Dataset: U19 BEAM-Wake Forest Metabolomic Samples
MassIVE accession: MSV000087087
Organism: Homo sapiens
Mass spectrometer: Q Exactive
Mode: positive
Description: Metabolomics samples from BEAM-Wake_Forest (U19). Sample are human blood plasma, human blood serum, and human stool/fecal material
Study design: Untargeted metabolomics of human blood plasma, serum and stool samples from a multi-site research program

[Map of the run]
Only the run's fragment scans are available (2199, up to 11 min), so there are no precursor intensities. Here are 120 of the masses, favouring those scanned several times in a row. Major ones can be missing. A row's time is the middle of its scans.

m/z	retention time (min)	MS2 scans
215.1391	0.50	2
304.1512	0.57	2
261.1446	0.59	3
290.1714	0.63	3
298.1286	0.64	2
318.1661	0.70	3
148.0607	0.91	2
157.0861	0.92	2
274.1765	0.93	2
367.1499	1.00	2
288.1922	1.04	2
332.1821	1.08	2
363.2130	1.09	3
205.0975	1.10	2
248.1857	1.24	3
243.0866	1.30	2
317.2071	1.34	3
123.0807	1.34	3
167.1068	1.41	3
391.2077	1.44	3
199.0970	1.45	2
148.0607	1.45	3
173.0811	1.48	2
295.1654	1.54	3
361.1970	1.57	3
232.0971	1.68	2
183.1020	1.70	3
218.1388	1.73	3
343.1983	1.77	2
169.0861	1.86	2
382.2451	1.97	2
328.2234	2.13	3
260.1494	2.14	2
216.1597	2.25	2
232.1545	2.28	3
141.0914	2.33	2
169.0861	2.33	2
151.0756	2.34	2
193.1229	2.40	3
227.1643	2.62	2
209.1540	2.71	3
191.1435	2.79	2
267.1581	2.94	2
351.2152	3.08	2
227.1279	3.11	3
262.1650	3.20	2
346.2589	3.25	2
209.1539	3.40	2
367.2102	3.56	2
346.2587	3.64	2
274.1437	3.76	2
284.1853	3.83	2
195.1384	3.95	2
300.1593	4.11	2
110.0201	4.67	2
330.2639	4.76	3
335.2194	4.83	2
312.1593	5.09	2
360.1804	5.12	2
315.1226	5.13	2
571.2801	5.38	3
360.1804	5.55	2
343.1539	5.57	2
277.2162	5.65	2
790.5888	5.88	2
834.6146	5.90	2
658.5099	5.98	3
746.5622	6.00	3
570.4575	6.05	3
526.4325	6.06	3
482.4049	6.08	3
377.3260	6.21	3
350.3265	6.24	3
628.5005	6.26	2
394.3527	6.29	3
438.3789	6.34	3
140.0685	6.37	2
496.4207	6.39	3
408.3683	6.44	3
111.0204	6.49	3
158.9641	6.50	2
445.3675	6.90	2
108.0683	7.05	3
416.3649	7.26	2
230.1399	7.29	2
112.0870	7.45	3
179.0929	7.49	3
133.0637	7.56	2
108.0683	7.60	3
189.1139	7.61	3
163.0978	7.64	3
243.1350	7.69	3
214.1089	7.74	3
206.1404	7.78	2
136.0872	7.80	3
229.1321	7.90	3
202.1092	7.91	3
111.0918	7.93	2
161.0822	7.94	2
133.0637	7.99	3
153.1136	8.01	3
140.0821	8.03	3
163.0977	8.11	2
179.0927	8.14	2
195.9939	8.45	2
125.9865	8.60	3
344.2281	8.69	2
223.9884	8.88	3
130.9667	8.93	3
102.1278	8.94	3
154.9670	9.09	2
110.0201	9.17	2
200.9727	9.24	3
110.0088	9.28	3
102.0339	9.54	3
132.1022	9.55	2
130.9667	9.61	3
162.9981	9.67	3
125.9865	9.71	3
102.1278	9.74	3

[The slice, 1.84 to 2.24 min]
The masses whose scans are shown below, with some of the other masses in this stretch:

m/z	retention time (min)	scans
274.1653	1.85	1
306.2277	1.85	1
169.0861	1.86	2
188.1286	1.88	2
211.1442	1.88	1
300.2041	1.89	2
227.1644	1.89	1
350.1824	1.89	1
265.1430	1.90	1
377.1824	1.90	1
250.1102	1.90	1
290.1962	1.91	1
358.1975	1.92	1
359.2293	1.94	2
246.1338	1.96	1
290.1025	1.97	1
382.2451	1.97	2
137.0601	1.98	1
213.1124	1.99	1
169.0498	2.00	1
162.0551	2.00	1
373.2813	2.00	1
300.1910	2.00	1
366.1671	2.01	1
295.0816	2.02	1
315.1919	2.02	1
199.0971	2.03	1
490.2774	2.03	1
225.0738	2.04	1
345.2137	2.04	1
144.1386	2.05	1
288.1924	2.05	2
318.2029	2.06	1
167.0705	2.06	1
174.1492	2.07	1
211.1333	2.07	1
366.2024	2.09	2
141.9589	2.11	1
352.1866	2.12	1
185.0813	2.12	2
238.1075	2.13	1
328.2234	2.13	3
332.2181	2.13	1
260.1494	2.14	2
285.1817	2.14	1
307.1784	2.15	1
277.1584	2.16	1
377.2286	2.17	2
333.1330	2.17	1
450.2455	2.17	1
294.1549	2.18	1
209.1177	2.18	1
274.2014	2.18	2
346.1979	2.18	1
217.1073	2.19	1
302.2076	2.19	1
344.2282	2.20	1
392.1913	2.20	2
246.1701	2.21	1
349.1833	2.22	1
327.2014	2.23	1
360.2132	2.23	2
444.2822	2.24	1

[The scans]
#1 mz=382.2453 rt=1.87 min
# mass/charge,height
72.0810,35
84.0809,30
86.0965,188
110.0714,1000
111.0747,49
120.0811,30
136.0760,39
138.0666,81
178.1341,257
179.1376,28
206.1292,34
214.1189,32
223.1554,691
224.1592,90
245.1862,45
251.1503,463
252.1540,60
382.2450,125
Likely formula C18H31N5O4 ([M+H]+, ion C18H32N5O4+). Estimated probability 1.00.
Structure candidates for C18H31N5O4 [M+H]+, most likely first:
CC(C)CC(NC(=O)C(CC(C)C)NC(=O)C(N)Cc1cnc[nH]1)C(=O)O, p=16%
CCC(C)C(NC(=O)C(CC(C)C)NC(=O)C(N)Cc1cnc[nH]1)C(=O)O, p=8%
CCC(C)C(NC(=O)C(NC(=O)C(N)Cc1cnc[nH]1)C(C)CC)C(=O)O, p=8%
CCC(C)C(NC(=O)C(N)Cc1cnc[nH]1)C(=O)NC(CC(C)C)C(=O)O, p=6%
not listed, p=62%
Assigned peaks:
86.0965 C5H12N+
110.0714 C5H8N3+
138.0666 C6H8N3O+
178.1341 C10H16N3+
223.1554 C11H19N4O+
245.1862 C12H25N2O3+
251.1503 C12H19N4O2+
382.2450 precursor

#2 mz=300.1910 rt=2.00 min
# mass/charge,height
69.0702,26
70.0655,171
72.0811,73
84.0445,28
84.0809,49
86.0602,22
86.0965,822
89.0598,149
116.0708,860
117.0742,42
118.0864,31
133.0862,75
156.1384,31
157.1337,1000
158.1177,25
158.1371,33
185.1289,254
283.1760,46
[M+H]+ of C14H25N3O4; a weak lead is Ala-Ile-Pro, CCC(C)C(NC(=O)C(C)N)C(=O)N1CCCC1C(=O)O or something close to it. Estimated probability 0.52.
Structure candidates for C14H25N3O4 [M+H]+, most likely first:
Ala-Ile-Pro, CCC(C)C(NC(=O)C(C)N)C(=O)N1CCCC1C(=O)O, p=31%
Ala-Leu-Pro, CC(C)CC(NC(=O)C(C)N)C(=O)N1CCCC1C(=O)O, p=4%
Leu-Ala-Pro, CC(C)CC(N)C(=O)NC(C)C(=O)N1CCCC1C(=O)O, p=3%
not listed, p=62%
Assigned peaks:
70.0655 C4H8N+
72.0811 C4H10N+
84.0809 C5H10N+
86.0965 C5H12N+
116.0708 C5H10NO2+
157.1337 C8H17N2O+
185.1289 C9H17N2O2+

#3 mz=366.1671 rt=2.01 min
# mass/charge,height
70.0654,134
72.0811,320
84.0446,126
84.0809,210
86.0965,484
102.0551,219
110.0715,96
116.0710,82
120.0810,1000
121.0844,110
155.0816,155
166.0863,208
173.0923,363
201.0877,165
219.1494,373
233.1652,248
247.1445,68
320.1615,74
[M+H]+ of C17H23N3O6; a weak lead is Glu-Ala-Phe, CC(NC(=O)C(N)CCC(=O)O)C(=O)NC(Cc1ccccc1)C(=O)O or something close to it. Estimated probability 0.52.
Structure candidates for C17H23N3O6 [M+H]+, most likely first:
Glu-Ala-Phe, CC(NC(=O)C(N)CCC(=O)O)C(=O)NC(Cc1ccccc1)C(=O)O, p=42%
not listed, p=58%
Assigned peaks:
70.0654 C4H8N+
72.0811 C4H10N+
84.0446 C4H6NO+
84.0809 C5H10N+
86.0965 C5H12N+
102.0551 C4H8NO2+
110.0715 C5H8N3+
116.0710 C5H10NO2+
120.0810 C8H10N+
155.0816 C7H11N2O2+
166.0863 C9H12NO2+
173.0923 C7H13N2O3+
201.0877 C8H13N2O4+
219.1494 C13H19N2O+
233.1652 C14H21N2O+
247.1445 C14H19N2O2+
320.1615 C16H22N3O4+

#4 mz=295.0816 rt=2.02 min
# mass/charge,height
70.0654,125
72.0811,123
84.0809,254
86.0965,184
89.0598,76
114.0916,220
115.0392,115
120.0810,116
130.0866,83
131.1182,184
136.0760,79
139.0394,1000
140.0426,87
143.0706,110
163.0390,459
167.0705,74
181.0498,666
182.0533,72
Neutral losses: C5H8O4 to 163.0390. Small ions: 167.0705 C9H11O3+, 143.0706 C7H11O3+, 139.0394 C7H7O3+, 136.0760 C8H10NO+, 131.1182 C6H15N2O+, 130.0866 C6H12NO2+, 120.0810 C8H10N+, 115.0392 C5H7O3+, 114.0916 C6H12NO+, 89.0598 C4H9O2+, 86.0965 C5H12N+, 84.0809 C5H10N+, 72.0811 C4H10N+, 70.0654 C4H8N+. Commonly read as 86.0965 (leucine or isoleucine immonium), 84.0809 (lysine or pipecolate immonium), though other structures fit.

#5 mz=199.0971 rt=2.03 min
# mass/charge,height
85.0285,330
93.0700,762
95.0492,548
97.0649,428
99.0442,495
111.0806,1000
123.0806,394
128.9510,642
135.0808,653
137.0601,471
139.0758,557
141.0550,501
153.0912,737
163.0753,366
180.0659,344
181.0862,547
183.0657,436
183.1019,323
Neutral losses: H2O to 181.0862, CH2O2 to 153.0912, C2H4O2 to 139.0758, CH2O2 + H2O to 135.0808. Small ions: 153.0912 C9H13O2+, 141.0550 C7H9O3+, 139.0758 C8H11O2+, 137.0601 C8H9O2+, 135.0808 C9H11O+, 123.0806 C8H11O+, 111.0806 C7H11O+, 99.0442 C5H7O2+, 97.0649 C6H9O+, 95.0492 C6H7O+, 93.0700 C7H9+, 85.0285 C4H5O2+.

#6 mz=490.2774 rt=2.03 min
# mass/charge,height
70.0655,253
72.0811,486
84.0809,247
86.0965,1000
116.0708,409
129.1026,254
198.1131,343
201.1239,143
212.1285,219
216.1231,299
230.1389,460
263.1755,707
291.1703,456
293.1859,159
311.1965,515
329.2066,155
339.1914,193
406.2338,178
Small ions: 129.1026 C6H13N2O+, 116.0708 C5H10NO2+, 86.0965 C5H12N+, 84.0809 C5H10N+, 72.0811 C4H10N+, 70.0655 C4H8N+. Commonly read as 86.0965 (leucine or isoleucine immonium), 84.0809 (lysine or pipecolate immonium), 70.0655 (proline immonium), though other structures fit.

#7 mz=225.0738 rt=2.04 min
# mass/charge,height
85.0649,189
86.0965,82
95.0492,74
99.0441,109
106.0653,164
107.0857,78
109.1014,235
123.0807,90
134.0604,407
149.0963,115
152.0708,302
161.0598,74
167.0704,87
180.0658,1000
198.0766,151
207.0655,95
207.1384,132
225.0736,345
Ion formula probably C9H14NaO5+. Much of the strong signal is not assigned to this ion.

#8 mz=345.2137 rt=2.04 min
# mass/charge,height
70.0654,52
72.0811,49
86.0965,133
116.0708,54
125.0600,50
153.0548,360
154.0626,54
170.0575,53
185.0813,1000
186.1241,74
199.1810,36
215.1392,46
Likely formula C15H28N4O5 ([M+H]+, ion C15H29N4O5+). A better scan would help confirm this. Estimated probability 0.84.
Assigned peaks:
70.0654 C4H8N+
72.0811 C4H10N+
86.0965 C5H12N+
116.0708 C5H10NO2+
125.0600 C7H9O2+
153.0548 C8H9O3+
185.0813 C9H13O4+
186.1241 C8H16N3O2+
215.1392 C10H19N2O3+

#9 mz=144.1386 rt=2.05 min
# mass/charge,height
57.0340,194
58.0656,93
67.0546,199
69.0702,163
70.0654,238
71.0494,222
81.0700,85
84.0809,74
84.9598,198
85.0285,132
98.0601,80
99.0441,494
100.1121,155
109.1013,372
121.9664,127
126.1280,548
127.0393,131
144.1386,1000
Likely formula C8H17NO ([M+H]+, ion C8H18NO+). Estimated probability 0.80.
Assigned peaks:
57.0340 C3H5O+
58.0656 C3H8N+
67.0546 C5H7+
69.0702 C5H9+
70.0654 C4H8N+
71.0494 C4H7O+
81.0700 C6H9+
84.0809 C5H10N+
100.1121 C6H14N+
109.1013 C8H13+
126.1280 C8H16N+
144.1386 precursor

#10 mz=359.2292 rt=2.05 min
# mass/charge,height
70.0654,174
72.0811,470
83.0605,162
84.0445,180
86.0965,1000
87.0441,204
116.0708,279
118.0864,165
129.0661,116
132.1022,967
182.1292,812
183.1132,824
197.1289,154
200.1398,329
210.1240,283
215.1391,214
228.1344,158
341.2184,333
[M+H]+ of C16H30N4O5; a weak lead is Gln-Val-Leu, CC(C)CC(NC(=O)C(NC(=O)C(N)CCC(N)=O)C(C)C)C(=O)O or something close to it. Estimated probability 0.52.
Structure candidates for C16H30N4O5 [M+H]+, most likely first:
Gln-Val-Leu, CC(C)CC(NC(=O)C(NC(=O)C(N)CCC(N)=O)C(C)C)C(=O)O, p=33%
Gln-Val-Ile, CCC(C)C(NC(=O)C(NC(=O)C(N)CCC(N)=O)C(C)C)C(=O)O, p=12%
not listed, p=55%
Assigned peaks:
70.0654 C4H8N+
72.0811 C4H10N+
83.0605 C4H7N2+
84.0445 C4H6NO+
86.0965 C5H12N+
87.0441 C4H7O2+
116.0708 C5H10NO2+
118.0864 C5H12NO2+
129.0661 C5H9N2O2+
132.1022 C6H14NO2+
182.1292 C9H16N3O+
183.1132 C9H15N2O2+
197.1289 C10H17N2O2+
200.1398 C9H18N3O2+
210.1240 C10H16N3O2+
215.1391 C10H19N2O3+
228.1344 C10H18N3O3+
341.2184 C16H29N4O4+

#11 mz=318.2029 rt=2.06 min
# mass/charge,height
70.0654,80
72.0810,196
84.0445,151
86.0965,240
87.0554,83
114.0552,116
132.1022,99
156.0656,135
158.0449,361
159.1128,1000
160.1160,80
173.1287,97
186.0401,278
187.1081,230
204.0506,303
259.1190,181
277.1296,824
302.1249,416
Likely formula C14H27N3O5 ([M+H]+, ion C14H28N3O5+). Estimated probability 0.94.
Structure candidates for C14H27N3O5 [M+H]+, most likely first:
Ser-Val-Leu, CC(C)CC(NC(=O)C(NC(=O)C(N)CO)C(C)C)C(=O)O, p=6%
Ser-Val-Ile, CCC(C)C(NC(=O)C(NC(=O)C(N)CO)C(C)C)C(=O)O, p=6%
not listed, p=88%
Assigned peaks:
70.0654 C4H8N+
72.0810 C4H10N+
84.0445 C4H6NO+
86.0965 C5H12N+
87.0554 C3H7N2O+
114.0552 C5H8NO2+
132.1022 C6H14NO2+
156.0656 C7H10NO3+
158.0449 C6H8NO4+
159.1128 C7H15N2O2+
173.1287 C8H17N2O2+
187.1081 C8H15N2O3+

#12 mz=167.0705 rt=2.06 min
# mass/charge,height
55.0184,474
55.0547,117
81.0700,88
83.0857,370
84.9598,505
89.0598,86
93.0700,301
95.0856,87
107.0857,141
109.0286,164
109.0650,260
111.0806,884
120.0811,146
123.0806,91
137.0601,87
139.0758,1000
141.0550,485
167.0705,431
Neutral losses: CO to 139.0758, C2H2O3 to 93.0700. Small ions: 141.0550 C7H9O3+, 139.0758 C8H11O2+, 137.0601 C8H9O2+, 123.0806 C8H11O+, 111.0806 C7H11O+, 109.0650 C7H9O+, 109.0286 C6H5O2+, 107.0857 C8H11+, 95.0856 C7H11+, 93.0700 C7H9+, 89.0598 C4H9O2+, 81.0700 C6H9+, 55.0547 C4H7+, 55.0184 C3H3O+.

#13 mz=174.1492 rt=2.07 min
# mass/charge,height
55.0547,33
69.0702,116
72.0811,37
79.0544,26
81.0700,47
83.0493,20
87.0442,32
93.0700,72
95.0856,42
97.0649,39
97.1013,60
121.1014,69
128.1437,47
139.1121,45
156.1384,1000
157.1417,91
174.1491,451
[M+H]+ of C9H19NO2; best candidate, uncertain: 9-aminononanoic acid, NCCCCCCCCC(=O)O. Estimated probability 0.67.
Structure candidates for C9H19NO2 [M+H]+, most likely first:
9-aminononanoic acid, NCCCCCCCCC(=O)O, p=67%
not listed, p=33%
Assigned peaks:
69.0702 C5H9+
81.0700 C6H9+
93.0700 C7H9+
95.0856 C7H11+
97.1013 C7H13+
121.1014 C9H13+
128.1437 C8H18N+
139.1121 C9H15O+
156.1384 C9H18NO+
174.1491 precursor

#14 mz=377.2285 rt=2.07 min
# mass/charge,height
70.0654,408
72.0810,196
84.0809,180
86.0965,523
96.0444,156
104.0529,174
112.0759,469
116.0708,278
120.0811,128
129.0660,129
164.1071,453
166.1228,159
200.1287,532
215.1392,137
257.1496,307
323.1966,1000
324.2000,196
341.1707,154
Likely formula C17H32N2O7 ([M+H]+, ion C17H33N2O7+). Estimated probability 0.70.
Assigned peaks:
70.0654 C4H8N+
72.0810 C4H10N+
84.0809 C5H10N+
86.0965 C5H12N+
96.0444 C5H6NO+
112.0759 C6H10NO+
116.0708 C5H10NO2+
120.0811 C8H10N+
129.0660 C5H9N2O2+
164.1071 C10H14NO+
166.1228 C10H16NO+
200.1287 C10H18NO3+
215.1392 C10H19N2O3+
257.1496 C12H21N2O4+
323.1966 C17H27N2O4+

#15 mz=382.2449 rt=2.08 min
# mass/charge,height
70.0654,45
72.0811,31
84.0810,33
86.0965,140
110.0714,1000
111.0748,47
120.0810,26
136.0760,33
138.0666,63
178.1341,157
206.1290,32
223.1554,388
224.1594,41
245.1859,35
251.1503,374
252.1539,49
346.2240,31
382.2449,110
Likely formula C18H31N5O4 ([M+H]+, ion C18H32N5O4+). Estimated probability 0.96.
Structure candidates for C18H31N5O4 [M+H]+, most likely first:
CC(C)CC(N)C(=O)NC(Cc1cnc[nH]1)C(=O)NC(CC(C)C)C(=O)O, p=15%
CCC(C)C(NC(=O)C(Cc1cnc[nH]1)NC(=O)C(N)CC(C)C)C(=O)O, p=9%
CCC(C)C(N)C(=O)NC(Cc1cnc[nH]1)C(=O)NC(CC(C)C)C(=O)O, p=5%
CCC(C)C(N)C(=O)NC(Cc1cnc[nH]1)C(=O)NC(C(=O)O)C(C)CC, p=4%
not listed, p=67%
Assigned peaks:
70.0654 C4H8N+
86.0965 C5H12N+
110.0714 C5H8N3+
138.0666 C6H8N3O+
178.1341 C10H16N3+
223.1554 C11H19N4O+
251.1503 C12H19N4O2+
382.2449 precursor

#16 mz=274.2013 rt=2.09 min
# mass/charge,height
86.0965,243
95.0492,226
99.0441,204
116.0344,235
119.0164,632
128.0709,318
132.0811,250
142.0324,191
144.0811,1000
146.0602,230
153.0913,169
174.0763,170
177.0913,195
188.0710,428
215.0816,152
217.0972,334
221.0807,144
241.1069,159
Ion formula probably C14H28NO4+. A better scan would help confirm this.

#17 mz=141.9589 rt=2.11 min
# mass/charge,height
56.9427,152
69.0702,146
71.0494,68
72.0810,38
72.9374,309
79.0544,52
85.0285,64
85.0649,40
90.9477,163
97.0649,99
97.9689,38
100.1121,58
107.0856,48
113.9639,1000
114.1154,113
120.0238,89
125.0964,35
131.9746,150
Likely inorganic or metal-containing ion. Estimated probability 0.80.

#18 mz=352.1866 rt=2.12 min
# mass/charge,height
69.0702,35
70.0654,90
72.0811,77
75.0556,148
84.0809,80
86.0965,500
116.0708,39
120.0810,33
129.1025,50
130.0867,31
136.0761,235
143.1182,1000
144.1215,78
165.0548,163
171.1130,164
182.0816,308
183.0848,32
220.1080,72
Likely formula C17H25N3O5 ([M+H]+, ion C17H26N3O5+). Estimated probability 0.99.
Structure candidates for C17H25N3O5 [M+H]+, most likely first:
Gly-Leu-Tyr, CC(C)CC(NC(=O)CN)C(=O)NC(Cc1ccc(O)cc1)C(=O)O, p=7%
Gly-Ile-Tyr, CCC(C)C(NC(=O)CN)C(=O)NC(Cc1ccc(O)cc1)C(=O)O, p=6%
Ile-Gly-Tyr, CCC(C)C(N)C(=O)NCC(=O)NC(Cc1ccc(O)cc1)C(=O)O, p=6%
Leu-Gly-Tyr, CC(C)CC(N)C(=O)NCC(=O)NC(Cc1ccc(O)cc1)C(=O)O, p=5%
not listed, p=76%
Assigned peaks:
70.0654 C4H8N+
72.0811 C4H10N+
75.0556 C2H7N2O+
84.0809 C5H10N+
86.0965 C5H12N+
129.1025 C6H13N2O+
136.0761 C8H10NO+
143.1182 C7H15N2O+
165.0548 C9H9O3+
171.1130 C8H15N2O2+
182.0816 C9H12NO3+
220.1080 C11H14N3O2+

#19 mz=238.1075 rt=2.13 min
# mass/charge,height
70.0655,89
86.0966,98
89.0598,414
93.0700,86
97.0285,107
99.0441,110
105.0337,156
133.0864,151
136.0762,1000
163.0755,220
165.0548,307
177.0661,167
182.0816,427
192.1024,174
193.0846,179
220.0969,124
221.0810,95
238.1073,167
Likely 3-(4-hydroxyphenyl)-2-(propanoylamino)propanoic acid, CCC(=O)NC(Cc1ccc(O)cc1)C(=O)O (C12H15NO4, [M+H]+). Estimated probability 0.75.
Structure candidates for C12H15NO4 [M+H]+, most likely first:
3-(4-hydroxyphenyl)-2-(propanoylamino)propanoic acid, CCC(=O)NC(Cc1ccc(O)cc1)C(=O)O, p=75%
[2-(4-hydroxyphenyl)-1-(propanoylamino)ethyl] formate, CCC(=O)NC(Cc1ccc(O)cc1)OC=O, p=4%
not listed, p=21%
Assigned peaks:
70.0655 C4H8N+
86.0966 C5H12N+
89.0598 C4H9O2+
93.0700 C7H9+
97.0285 C5H5O2+
99.0441 C5H7O2+
105.0337 C7H5O+
133.0864 C6H13O3+
136.0762 C8H10NO+ tyrosine immonium
163.0755 C10H11O2+
165.0548 C9H9O3+ from *C(Cc1ccc(O)cc1)C(=O)O
182.0816 C9H12NO3+ from *NC(Cc1ccc(O)cc1)C(=O)O
192.1024 C11H14NO2+
220.0969 C12H14NO3+
221.0810 C12H13O4+
238.1073 precursor

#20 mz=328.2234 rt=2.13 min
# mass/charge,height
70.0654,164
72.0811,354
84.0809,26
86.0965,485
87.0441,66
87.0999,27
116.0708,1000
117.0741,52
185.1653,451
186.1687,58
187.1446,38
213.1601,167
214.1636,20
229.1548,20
Likely formula C16H29N3O4 ([M+H]+, ion C16H30N3O4+). Estimated probability 0.99.
Structure candidates for C16H29N3O4 [M+H]+, most likely first:
Ile-Val-Pro, CCC(C)C(N)C(=O)NC(C(=O)N1CCCC1C(=O)O)C(C)C, p=10%
Val-Ile-Pro, CCC(C)C(NC(=O)C(N)C(C)C)C(=O)N1CCCC1C(=O)O, p=8%
Leu-Val-Pro, CC(C)CC(N)C(=O)NC(C(=O)N1CCCC1C(=O)O)C(C)C, p=6%
Val-Leu-Pro, CC(C)CC(NC(=O)C(N)C(C)C)C(=O)N1CCCC1C(=O)O, p=4%
not listed, p=72%
Assigned peaks:
70.0654 C4H8N+
72.0811 C4H10N+
86.0965 C5H12N+
87.0441 C4H7O2+
116.0708 C5H10NO2+
185.1653 C10H21N2O+
213.1601 C11H21N2O2+

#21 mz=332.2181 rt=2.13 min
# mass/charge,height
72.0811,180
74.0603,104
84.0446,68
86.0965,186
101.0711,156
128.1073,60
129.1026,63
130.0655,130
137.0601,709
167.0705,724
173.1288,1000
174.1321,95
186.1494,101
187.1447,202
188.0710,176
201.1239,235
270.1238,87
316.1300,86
Likely formula C15H29N3O5 ([M+H]+, ion C15H30N3O5+). Estimated probability 0.85.
Structure candidates for C15H29N3O5 [M+H]+, most likely first:
Thr-Val-Leu, CC(C)CC(NC(=O)C(NC(=O)C(N)C(C)O)C(C)C)C(=O)O, p=16%
Thr-Val-Ile, CCC(C)C(NC(=O)C(NC(=O)C(N)C(C)O)C(C)C)C(=O)O, p=9%
not listed, p=75%
Assigned peaks:
72.0811 C4H10N+
74.0603 C3H8NO+
84.0446 C4H6NO+
86.0965 C5H12N+
101.0711 C4H9N2O+
128.1073 C7H14NO+
129.1026 C6H13N2O+
130.0655 C9H8N+
137.0601 C8H9O2+
167.0705 C9H11O3+
173.1288 C8H17N2O2+
186.1494 C10H20NO2+
187.1447 C9H19N2O2+
201.1239 C9H17N2O3+

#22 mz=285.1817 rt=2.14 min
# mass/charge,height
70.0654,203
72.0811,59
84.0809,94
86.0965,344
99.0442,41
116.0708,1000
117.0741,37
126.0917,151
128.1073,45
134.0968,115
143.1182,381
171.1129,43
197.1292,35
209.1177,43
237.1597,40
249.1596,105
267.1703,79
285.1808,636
Ion formula probably C14H25N2O4+. Estimated probability 0.82.
Assigned peaks:
70.0654 C4H8N+
72.0811 C4H10N+
84.0809 C5H10N+
86.0965 C5H12N+
99.0442 C5H7O2+
116.0708 C5H10NO2+
126.0917 C7H12NO+
128.1073 C7H14NO+
134.0968 C9H12N+
143.1182 C7H15N2O+
171.1129 C8H15N2O2+
209.1177 C12H17O3+
237.1597 C13H21N2O2+
249.1596 C14H21N2O2+
267.1703 C14H23N2O3+
285.1808 precursor

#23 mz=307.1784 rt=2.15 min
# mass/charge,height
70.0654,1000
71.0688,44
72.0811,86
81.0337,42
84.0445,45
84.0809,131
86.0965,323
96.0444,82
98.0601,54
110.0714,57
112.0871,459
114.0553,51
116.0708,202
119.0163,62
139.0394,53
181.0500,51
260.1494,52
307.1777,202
Small ions: 116.0708 C5H10NO2+, 114.0553 C5H8NO2+, 112.0871 C5H10N3+, 110.0714 C5H8N3+, 98.0601 C5H8NO+, 96.0444 C5H6NO+, 86.0965 C5H12N+, 84.0809 C5H10N+, 72.0811 C4H10N+, 70.0654 C4H8N+. Commonly read as 86.0965 (leucine or isoleucine immonium), 70.0654 (proline immonium), though other structures fit.

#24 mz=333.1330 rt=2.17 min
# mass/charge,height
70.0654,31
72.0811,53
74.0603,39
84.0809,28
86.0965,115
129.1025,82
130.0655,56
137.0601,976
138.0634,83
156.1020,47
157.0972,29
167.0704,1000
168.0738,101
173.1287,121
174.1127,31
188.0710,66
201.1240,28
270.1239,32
The ion at 167.0704 would be the monomer if this is a proton-bound dimer. Small ions: 173.1287 C8H17N2O2+, 137.0601 C8H9O2+, 130.0655 C9H8N+, 129.1025 C6H13N2O+, 86.0965 C5H12N+, 72.0811 C4H10N+.

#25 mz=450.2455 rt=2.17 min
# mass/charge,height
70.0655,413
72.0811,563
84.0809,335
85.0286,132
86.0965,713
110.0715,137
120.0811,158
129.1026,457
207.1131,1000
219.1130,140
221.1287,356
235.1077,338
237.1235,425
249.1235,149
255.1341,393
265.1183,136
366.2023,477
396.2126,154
Small ions: 129.1026 C6H13N2O+, 120.0811 C8H10N+, 110.0715 C5H8N3+, 86.0965 C5H12N+, 85.0286 C4H5O2+, 84.0809 C5H10N+, 72.0811 C4H10N+, 70.0655 C4H8N+. Commonly read as 120.0811 (phenylalanine immonium), 86.0965 (leucine or isoleucine immonium), 84.0809 (lysine or pipecolate immonium), though other structures fit.

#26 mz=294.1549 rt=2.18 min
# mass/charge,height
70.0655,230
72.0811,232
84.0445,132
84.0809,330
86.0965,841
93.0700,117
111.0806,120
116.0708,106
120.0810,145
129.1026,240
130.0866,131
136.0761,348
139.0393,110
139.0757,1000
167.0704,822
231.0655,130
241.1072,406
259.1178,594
The ion is C12H24NO7+. Estimated probability 1.00.
Assigned peaks:
93.0700 C7H9+
111.0806 C7H11O+
139.0393 C7H7O3+
139.0757 C8H11O2+
167.0704 C9H11O3+
241.1072 C12H17O5+
259.1178 C12H19O6+

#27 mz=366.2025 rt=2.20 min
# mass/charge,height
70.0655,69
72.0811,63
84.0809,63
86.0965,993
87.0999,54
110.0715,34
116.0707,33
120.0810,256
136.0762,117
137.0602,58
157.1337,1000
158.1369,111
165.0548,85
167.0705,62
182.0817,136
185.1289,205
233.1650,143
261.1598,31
Likely formula C18H27N3O5 ([M+H]+, ion C18H28N3O5+). Estimated probability 0.98.
Structure candidates for C18H27N3O5 [M+H]+, most likely first:
Ile-Ala-Tyr, CCC(C)C(N)C(=O)NC(C)C(=O)NC(Cc1ccc(O)cc1)C(=O)O, p=17%
Ala-Ile-Tyr, CCC(C)C(NC(=O)C(C)N)C(=O)NC(Cc1ccc(O)cc1)C(=O)O, p=10%
Leu-Ala-Tyr, CC(C)CC(N)C(=O)NC(C)C(=O)NC(Cc1ccc(O)cc1)C(=O)O, p=6%
not listed, p=67%
Assigned peaks:
70.0655 C4H8N+
72.0811 C4H10N+
84.0809 C5H10N+
86.0965 C5H12N+
120.0810 C8H10N+
136.0762 C8H10NO+
137.0602 C8H9O2+
157.1337 C8H17N2O+
165.0548 C9H9O3+
167.0705 C9H11O3+
182.0817 C9H12NO3+
185.1289 C9H17N2O2+
233.1650 C14H21N2O+

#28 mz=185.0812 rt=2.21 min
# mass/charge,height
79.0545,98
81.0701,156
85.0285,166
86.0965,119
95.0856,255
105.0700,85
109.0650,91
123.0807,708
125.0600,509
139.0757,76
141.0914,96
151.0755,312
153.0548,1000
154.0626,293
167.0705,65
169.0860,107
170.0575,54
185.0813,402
Neutral losses: CH4O to 153.0548, C2H4O2 to 125.0600. Small ions: 153.0548 C8H9O3+, 151.0755 C9H11O2+, 141.0914 C8H13O2+, 139.0757 C8H11O2+, 125.0600 C7H9O2+, 123.0807 C8H11O+, 109.0650 C7H9O+, 105.0700 C8H9+, 95.0856 C7H11+, 85.0285 C4H5O2+, 81.0701 C6H9+, 79.0545 C6H7+.

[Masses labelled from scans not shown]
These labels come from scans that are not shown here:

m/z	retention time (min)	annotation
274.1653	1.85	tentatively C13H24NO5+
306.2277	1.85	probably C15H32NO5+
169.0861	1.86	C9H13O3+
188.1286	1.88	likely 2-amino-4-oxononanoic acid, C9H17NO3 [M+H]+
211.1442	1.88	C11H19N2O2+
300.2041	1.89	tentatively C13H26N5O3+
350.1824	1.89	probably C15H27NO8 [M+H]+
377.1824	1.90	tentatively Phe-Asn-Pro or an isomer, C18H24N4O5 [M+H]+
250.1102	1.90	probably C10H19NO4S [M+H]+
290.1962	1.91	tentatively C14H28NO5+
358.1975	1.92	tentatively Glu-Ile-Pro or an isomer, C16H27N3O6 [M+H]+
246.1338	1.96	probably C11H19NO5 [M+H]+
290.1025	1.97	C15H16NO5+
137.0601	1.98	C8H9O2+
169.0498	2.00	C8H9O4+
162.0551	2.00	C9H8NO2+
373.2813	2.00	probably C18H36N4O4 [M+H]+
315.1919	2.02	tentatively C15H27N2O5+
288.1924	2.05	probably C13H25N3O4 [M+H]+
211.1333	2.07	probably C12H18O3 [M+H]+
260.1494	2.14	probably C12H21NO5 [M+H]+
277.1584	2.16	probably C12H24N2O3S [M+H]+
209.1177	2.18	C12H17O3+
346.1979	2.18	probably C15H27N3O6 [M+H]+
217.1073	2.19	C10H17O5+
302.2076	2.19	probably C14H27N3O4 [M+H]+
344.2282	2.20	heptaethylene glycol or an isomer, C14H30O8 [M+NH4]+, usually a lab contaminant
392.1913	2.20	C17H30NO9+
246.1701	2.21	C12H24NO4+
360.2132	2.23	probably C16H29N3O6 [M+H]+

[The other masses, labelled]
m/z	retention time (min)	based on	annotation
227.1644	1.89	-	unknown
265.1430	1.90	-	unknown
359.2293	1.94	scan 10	tentatively Gln-Val-Leu or an isomer, C16H30N4O5 [M+H]+
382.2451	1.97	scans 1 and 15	probably C18H31N5O4 [M+H]+
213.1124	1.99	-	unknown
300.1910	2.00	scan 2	tentatively Ala-Ile-Pro or an isomer, C14H25N3O4 [M+H]+
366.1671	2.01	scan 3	tentatively Glu-Ala-Phe or an isomer, C17H23N3O6 [M+H]+
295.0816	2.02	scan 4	unknown
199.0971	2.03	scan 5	unknown
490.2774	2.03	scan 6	unknown
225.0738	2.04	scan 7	tentatively C9H14NaO5+ (the spectrum may be mixed)
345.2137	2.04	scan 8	probably C15H28N4O5 [M+H]+
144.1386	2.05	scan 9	probably C8H17NO [M+H]+
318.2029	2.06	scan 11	probably C14H27N3O5 [M+H]+
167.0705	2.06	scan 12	unknown
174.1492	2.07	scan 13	tentatively 9-aminononanoic acid, C9H19NO2 [M+H]+
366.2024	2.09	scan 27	probably C18H27N3O5 [M+H]+
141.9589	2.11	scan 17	probably an inorganic or metal-containing ion
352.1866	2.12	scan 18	probably C17H25N3O5 [M+H]+
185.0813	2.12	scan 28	unknown
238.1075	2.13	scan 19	likely 3-(4-hydroxyphenyl)-2-(propanoylamino)propanoic acid, C12H15NO4 [M+H]+
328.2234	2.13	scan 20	probably C16H29N3O4 [M+H]+
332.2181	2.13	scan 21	probably C15H29N3O5 [M+H]+
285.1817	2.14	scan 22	tentatively C14H25N2O4+
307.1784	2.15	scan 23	unknown
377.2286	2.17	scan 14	probably C17H32N2O7 [M+H]+
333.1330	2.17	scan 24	unknown
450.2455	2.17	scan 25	unknown
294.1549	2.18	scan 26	C12H24NO7+
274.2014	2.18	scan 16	tentatively C14H28NO4+
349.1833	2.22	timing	probably [M+Na]+ of the molecule that gives 344.2282 (heptaethylene glycol or an isomer), usually a lab contaminant
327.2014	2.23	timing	probably [M+H]+ of the molecule that gives 344.2282 (heptaethylene glycol or an isomer), usually a lab contaminant
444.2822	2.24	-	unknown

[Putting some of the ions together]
- At 2.20 min, 3 masses probably come from one molecule, heptaethylene glycol or an isomer (C14H30O8), usually a lab contaminant: 344.2282 [M+NH4]+, 327.2014 [M+H]+ and 349.1833 [M+Na]+.